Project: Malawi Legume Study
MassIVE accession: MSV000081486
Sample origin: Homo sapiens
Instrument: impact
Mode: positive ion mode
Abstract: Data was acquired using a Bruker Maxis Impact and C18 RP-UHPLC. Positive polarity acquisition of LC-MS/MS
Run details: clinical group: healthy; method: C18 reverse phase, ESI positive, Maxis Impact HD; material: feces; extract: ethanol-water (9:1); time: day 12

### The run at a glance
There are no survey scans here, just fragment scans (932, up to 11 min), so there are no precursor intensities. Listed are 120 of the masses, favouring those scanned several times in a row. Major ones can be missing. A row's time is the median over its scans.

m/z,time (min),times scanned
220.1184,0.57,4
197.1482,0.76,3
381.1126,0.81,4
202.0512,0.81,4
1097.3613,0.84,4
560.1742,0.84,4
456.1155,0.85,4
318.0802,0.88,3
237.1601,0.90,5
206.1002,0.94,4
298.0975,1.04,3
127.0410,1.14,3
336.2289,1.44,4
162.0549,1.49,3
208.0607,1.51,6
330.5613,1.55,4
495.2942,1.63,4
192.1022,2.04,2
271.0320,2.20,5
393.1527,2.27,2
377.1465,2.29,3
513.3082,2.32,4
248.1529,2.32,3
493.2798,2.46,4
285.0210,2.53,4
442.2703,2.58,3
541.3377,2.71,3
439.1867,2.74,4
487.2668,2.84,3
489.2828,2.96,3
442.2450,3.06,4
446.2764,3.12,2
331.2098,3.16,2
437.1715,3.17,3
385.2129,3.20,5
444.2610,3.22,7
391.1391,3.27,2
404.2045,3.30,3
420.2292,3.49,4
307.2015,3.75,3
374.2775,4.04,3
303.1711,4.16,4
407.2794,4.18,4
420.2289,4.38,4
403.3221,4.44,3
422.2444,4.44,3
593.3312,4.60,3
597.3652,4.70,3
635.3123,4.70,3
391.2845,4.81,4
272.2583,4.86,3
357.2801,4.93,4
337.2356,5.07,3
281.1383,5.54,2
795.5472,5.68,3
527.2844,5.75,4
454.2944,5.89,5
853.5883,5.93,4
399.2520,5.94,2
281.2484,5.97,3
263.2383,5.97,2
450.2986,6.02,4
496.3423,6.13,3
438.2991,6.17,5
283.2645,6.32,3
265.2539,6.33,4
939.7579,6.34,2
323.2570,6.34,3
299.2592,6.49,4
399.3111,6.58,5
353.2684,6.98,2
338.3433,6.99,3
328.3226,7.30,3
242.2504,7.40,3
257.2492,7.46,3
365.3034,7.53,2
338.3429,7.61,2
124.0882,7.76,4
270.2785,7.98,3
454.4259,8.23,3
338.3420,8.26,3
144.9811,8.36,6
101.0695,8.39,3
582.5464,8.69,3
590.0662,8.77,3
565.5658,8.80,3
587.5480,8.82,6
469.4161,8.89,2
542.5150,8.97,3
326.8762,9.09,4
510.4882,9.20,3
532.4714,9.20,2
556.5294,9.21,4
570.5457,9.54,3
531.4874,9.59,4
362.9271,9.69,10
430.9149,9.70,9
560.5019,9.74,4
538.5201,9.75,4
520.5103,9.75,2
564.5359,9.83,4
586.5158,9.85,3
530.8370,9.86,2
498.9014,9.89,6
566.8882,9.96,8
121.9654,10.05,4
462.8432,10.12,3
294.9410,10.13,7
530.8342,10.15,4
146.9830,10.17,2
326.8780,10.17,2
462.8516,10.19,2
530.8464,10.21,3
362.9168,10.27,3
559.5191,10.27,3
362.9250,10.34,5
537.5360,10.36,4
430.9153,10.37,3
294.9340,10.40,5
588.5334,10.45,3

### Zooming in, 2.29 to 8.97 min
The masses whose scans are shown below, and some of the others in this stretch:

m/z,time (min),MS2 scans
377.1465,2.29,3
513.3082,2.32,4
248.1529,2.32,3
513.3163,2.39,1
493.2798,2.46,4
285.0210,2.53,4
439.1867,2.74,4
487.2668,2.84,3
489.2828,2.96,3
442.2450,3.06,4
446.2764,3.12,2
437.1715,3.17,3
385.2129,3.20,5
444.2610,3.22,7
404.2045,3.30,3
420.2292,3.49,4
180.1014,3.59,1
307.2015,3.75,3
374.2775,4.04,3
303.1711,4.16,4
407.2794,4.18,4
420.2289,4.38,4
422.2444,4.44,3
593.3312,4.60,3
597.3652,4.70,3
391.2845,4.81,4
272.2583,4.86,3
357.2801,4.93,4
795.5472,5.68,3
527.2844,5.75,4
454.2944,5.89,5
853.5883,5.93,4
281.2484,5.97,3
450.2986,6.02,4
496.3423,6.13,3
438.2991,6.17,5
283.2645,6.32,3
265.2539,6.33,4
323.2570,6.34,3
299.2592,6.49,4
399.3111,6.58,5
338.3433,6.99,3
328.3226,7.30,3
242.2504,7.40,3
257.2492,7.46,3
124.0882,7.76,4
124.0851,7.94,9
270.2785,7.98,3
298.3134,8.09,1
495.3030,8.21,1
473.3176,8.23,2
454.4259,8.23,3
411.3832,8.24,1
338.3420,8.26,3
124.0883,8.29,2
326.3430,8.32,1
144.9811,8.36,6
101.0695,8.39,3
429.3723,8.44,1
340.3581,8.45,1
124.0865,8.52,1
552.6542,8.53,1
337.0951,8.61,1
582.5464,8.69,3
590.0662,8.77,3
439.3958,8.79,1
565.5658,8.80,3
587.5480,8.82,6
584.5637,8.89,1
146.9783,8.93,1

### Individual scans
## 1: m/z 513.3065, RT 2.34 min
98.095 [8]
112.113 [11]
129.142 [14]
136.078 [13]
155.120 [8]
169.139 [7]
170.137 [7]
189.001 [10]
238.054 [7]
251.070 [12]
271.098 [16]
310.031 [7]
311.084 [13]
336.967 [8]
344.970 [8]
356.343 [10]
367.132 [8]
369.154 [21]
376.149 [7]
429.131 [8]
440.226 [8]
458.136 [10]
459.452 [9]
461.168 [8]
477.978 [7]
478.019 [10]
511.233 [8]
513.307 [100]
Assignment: Ion formula probably C28H41N4O5+. This ion alone may not settle the call.

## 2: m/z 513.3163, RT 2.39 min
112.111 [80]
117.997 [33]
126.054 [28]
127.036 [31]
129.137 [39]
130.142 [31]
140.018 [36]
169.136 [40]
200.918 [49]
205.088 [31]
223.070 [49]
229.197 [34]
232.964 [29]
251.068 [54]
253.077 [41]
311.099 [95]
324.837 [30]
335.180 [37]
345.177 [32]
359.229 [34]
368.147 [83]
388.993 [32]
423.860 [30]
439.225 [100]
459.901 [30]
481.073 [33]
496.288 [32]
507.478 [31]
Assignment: Losses from the precursor: NH3 to 496.288. By mass alone: 129.137 C7H17N2+, 112.111 C7H14N+.

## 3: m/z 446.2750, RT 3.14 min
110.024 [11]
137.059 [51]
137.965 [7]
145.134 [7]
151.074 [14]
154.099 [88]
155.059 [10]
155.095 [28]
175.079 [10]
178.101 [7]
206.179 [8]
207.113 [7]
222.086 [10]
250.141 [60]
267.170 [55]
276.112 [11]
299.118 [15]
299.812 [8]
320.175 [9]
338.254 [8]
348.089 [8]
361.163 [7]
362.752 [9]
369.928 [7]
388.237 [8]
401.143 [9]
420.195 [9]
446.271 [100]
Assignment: By mass alone: 145.134 C7H17N2O+, 110.024 C5H4NO2+.

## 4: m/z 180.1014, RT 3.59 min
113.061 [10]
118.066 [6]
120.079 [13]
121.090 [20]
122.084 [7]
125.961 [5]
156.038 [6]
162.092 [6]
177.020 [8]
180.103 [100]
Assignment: Ion formula probably C10H14NO2+. Possibly formed in the source.

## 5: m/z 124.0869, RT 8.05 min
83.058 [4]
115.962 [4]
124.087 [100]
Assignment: Ion formula probably C6H10N3+. This scan alone may not settle the call.

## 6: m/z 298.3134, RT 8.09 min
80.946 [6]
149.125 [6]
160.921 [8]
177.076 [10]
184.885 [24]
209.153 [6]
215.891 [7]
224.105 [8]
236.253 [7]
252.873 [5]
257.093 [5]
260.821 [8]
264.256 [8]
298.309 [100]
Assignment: Ion formula probably C19H40NO+. This scan alone may not settle the call.

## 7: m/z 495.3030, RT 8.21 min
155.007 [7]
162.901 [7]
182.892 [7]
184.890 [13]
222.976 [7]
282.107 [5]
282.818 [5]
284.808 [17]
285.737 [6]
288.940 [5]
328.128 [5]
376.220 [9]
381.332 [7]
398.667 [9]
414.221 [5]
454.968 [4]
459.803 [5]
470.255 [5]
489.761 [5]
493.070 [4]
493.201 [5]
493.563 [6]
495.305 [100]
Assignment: Ion formula probably C29H45NaO3P+. This ion alone may not settle the call.

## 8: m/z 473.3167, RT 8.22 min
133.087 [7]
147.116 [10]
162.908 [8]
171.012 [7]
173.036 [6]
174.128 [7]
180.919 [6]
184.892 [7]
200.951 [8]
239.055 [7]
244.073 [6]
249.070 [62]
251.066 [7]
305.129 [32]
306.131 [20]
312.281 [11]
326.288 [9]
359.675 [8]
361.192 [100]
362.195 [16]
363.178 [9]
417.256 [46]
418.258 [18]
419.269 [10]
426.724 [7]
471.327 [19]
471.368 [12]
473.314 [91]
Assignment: Likely formula C29H45O3P ([M+H]+, ion C29H46O3P+). This scan alone may not settle the call.
Peak formulas, by exact mass:
- 147.116 C11H15+
- 173.036 C7H10O3P+
- 305.129 C17H22O3P+
- 361.192 C21H30O3P+
- 417.256 C25H38O3P+
- 419.269 C25H40O3P+
- 473.314 precursor
Possible structures for C29H45O3P [M+H]+ (probability):
- bis(2,4-ditert-butylphenyl) methyl phosphite, COP(Oc1ccc(C(C)(C)C)cc1C(C)(C)C)Oc1ccc(C(C)(C)C)cc1C(C)(C)C, p=0.17
- CC(C)(C)c1ccc(OP(C)(=O)Oc2ccc(C(C)(C)C)cc2C(C)(C)C)c(C(C)(C)C)c1, p=0.15
- not listed, p=0.68

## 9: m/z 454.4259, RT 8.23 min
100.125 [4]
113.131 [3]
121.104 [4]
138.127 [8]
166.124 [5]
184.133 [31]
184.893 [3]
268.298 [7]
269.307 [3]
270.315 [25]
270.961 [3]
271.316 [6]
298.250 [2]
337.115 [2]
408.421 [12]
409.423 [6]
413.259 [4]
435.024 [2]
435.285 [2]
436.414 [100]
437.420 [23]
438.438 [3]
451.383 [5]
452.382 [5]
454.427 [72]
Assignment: [M+H]+ of C28H55NO3; a weak lead is 10-(octadecylamino)-10-oxodecanoic acid, CCCCCCCCCCCCCCCCCCNC(=O)CCCCCCCCC(=O)O or something close to it.
Peak formulas, by exact mass:
- 138.127 C9H16N+
- 166.124 C10H16NO+
- 184.133 C10H18NO2+
- 268.298 C18H38N+
- 270.315 C18H40N+
- 408.421 C27H54NO+
- 436.414 C28H54NO2+
- 454.427 precursor

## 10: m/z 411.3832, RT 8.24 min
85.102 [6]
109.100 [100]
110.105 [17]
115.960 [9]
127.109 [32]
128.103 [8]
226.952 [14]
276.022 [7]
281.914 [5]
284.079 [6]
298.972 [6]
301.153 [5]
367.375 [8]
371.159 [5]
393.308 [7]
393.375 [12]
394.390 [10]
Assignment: Ion formula probably C26H51O3+. This scan alone may not settle the call.

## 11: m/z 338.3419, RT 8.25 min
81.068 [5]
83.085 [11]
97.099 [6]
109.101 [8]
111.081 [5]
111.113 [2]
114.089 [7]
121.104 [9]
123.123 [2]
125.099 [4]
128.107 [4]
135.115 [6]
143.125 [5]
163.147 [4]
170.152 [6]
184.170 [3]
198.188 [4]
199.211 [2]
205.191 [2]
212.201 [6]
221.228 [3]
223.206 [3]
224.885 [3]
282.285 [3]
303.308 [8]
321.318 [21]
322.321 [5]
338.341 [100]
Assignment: The ion is C22H44NO+.

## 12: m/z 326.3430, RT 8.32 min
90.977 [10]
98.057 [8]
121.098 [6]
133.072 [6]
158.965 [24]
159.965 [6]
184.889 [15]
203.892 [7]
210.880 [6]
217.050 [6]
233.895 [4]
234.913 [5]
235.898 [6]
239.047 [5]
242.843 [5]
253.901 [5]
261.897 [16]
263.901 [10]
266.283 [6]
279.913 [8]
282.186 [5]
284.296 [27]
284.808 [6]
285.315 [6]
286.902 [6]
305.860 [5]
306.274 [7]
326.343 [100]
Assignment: Ion formula probably C21H44NO+. This scan alone may not settle the call.

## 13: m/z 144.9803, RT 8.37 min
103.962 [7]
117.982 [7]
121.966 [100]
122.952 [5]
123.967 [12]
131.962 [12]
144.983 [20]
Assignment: Likely inorganic or metal-containing ion. This scan alone may not settle the call.

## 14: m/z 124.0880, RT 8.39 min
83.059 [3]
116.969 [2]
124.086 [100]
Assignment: Ion formula probably C6H10N3+.
Peak formulas, by exact mass:
- 83.059 C4H7N2+
- 124.086 precursor

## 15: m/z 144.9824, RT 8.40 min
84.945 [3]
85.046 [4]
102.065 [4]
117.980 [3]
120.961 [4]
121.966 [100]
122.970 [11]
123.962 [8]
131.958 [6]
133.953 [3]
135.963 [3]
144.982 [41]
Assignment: Likely inorganic or metal-containing ion.

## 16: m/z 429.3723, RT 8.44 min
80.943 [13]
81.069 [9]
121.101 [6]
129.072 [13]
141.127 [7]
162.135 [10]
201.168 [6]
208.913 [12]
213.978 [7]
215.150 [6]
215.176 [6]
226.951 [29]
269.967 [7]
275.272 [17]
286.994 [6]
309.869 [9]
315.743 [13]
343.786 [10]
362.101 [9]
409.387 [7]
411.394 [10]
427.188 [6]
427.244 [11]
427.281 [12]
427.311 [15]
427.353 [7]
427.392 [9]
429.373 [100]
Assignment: Ion formula probably C29H49O2+. This scan alone may not settle the call.

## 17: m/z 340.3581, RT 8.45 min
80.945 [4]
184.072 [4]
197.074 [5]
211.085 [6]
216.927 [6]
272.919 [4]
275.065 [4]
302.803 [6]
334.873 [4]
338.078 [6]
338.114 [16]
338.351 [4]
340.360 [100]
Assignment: Ion formula probably C22H46NO+. This scan alone may not settle the call.

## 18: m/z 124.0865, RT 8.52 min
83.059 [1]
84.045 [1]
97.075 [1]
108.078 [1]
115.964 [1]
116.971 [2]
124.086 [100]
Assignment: The ion is C6H10N3+. This scan alone may not settle the call.

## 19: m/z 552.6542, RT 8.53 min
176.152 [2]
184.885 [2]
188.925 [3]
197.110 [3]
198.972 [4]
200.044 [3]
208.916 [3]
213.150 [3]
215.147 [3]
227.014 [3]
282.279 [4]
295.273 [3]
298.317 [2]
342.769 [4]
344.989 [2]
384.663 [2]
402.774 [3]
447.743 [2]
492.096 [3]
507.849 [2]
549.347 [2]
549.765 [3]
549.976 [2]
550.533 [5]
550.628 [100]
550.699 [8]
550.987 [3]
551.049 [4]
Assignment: Likely inorganic or metal-containing ion. This scan alone may not settle the call.

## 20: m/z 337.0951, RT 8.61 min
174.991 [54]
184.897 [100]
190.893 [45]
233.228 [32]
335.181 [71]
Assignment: Ion formula probably C16H18ClN2O4+.

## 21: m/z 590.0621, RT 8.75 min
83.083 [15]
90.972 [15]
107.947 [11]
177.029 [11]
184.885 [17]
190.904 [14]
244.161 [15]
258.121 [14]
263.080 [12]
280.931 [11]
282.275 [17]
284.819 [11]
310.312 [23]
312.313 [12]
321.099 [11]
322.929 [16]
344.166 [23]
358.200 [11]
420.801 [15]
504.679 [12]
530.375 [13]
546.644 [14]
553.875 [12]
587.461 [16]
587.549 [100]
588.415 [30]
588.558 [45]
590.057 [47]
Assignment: Likely inorganic or metal-containing ion. This scan alone may not settle the call.

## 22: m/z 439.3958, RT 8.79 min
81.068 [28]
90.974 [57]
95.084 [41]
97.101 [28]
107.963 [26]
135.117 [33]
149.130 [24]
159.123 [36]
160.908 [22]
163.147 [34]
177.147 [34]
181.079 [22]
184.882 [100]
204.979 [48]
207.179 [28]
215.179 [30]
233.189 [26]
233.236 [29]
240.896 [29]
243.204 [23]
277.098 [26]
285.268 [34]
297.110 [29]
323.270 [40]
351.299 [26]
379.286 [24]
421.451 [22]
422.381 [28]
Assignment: Ion formula probably C31H51O+. This scan alone may not settle the call.

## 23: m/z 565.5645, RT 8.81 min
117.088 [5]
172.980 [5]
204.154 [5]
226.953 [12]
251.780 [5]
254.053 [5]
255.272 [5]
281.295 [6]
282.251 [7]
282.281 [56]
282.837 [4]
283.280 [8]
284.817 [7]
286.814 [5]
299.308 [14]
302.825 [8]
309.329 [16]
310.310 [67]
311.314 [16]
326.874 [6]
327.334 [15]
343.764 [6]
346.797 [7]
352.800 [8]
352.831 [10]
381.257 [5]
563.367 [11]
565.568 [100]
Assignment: Ion formula probably C36H73N2O2+.
Peak formulas, by exact mass:
- 281.295 C18H37N2+
- 282.281 C18H36NO+
- 299.308 C18H39N2O+
- 310.310 C20H40NO+
- 565.568 precursor
Possible structures for C36H72N2O2 [M+H]+ (probability):
- N-[2-(hexadecanoylamino)ethyl]octadecanamide, CCCCCCCCCCCCCCCCCC(=O)NCCNC(=O)CCCCCCCCCCCCCCC, p=0.21
- N-[4-(hexadecanoylamino)butyl]hexadecanamide, CCCCCCCCCCCCCCCC(=O)NCCCCNC(=O)CCCCCCCCCCCCCCC, p=0.08
- not listed, p=0.71

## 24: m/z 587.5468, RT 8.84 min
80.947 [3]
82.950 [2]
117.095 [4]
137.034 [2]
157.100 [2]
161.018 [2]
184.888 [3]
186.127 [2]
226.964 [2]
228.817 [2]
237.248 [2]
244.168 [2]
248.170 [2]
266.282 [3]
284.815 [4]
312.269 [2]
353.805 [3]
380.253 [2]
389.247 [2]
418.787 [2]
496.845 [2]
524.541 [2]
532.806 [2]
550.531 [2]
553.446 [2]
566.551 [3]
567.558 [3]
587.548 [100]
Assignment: Ion formula probably C36H72N2NaO2+. This ion alone may not settle the call.

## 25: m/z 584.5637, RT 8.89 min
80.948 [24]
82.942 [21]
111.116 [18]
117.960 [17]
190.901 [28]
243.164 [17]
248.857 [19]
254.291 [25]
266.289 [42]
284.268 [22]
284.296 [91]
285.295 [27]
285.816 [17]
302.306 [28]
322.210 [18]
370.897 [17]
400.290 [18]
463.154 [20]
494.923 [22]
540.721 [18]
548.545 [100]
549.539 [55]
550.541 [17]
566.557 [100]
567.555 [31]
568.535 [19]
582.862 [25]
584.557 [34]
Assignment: The ion is C36H74NO4+. This scan alone may not settle the call. Some main peaks are unassigned, so the spectrum may be mixed.

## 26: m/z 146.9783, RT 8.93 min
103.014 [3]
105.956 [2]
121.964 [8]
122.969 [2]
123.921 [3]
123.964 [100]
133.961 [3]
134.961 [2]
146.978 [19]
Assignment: Likely inorganic or metal-containing ion.

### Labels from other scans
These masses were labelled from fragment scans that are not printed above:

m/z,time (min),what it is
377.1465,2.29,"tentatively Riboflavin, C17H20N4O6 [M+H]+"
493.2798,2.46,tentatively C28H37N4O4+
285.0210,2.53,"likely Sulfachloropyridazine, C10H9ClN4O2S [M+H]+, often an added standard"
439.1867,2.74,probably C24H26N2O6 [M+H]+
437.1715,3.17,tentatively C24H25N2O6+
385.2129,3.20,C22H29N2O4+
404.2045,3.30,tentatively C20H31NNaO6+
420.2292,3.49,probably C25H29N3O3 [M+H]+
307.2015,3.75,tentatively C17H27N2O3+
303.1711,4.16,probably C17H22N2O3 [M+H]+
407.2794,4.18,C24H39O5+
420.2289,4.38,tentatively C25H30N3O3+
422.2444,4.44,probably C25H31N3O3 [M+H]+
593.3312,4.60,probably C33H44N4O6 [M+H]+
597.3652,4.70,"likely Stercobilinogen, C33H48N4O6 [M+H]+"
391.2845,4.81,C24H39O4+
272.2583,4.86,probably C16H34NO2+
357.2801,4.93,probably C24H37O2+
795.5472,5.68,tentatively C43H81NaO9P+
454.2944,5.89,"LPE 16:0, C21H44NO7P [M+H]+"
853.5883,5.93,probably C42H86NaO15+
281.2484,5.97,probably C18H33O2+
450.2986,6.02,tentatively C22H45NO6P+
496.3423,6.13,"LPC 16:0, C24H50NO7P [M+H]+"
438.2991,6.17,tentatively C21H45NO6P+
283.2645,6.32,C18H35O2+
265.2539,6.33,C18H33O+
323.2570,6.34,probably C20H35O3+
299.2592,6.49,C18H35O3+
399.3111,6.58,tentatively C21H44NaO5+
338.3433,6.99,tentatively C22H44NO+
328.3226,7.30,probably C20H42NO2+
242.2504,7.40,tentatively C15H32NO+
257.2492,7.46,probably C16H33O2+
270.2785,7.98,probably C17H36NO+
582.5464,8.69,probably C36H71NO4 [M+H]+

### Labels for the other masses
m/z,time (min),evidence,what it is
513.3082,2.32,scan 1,tentatively C28H41N4O5+
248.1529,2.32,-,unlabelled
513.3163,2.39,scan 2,unlabelled
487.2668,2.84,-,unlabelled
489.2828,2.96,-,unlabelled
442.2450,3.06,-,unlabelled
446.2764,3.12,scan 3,unlabelled
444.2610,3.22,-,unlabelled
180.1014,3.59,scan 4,tentatively C10H14NO2+
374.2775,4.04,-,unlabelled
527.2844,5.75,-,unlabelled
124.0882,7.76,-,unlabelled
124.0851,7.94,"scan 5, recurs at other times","tentatively C6H10N3+ (perhaps background, or a peak's tail)"
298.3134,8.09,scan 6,tentatively C19H40NO+
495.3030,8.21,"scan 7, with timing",probably [M+Na]+ of the molecule that gives 473.3176 (C29H45O3P)
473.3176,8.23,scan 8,probably C29H45O3P [M+H]+
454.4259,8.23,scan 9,"tentatively 10-(octadecylamino)-10-oxodecanoic acid or an isomer, C28H55NO3 [M+H]+, usually a lab contaminant"
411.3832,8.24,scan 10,tentatively C26H51O3+
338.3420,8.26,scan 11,probably C22H44NO+
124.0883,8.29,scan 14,tentatively C6H10N3+
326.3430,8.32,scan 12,tentatively C21H44NO+
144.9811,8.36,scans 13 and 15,probably an inorganic or metal-containing ion
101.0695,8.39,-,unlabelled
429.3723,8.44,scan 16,tentatively C29H49O2+
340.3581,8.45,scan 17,tentatively C22H46NO+
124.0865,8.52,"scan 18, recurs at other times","probably C6H10N3+ (perhaps background, or a peak's tail)"
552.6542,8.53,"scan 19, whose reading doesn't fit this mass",unlabelled
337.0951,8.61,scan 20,tentatively C16H18ClN2O4+
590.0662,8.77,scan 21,probably an inorganic or metal-containing ion
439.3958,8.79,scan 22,tentatively C31H51O+
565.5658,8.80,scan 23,tentatively C36H73N2O2+
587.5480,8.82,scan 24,tentatively C36H72N2NaO2+
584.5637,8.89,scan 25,probably C36H74NO4+ (the spectrum may be mixed)
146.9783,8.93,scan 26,probably an inorganic or metal-containing ion

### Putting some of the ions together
- At 8.23 min, 2 masses probably come from one molecule, C29H45O3P: 473.3176 [M+H]+ and 495.3030 [M+Na]+.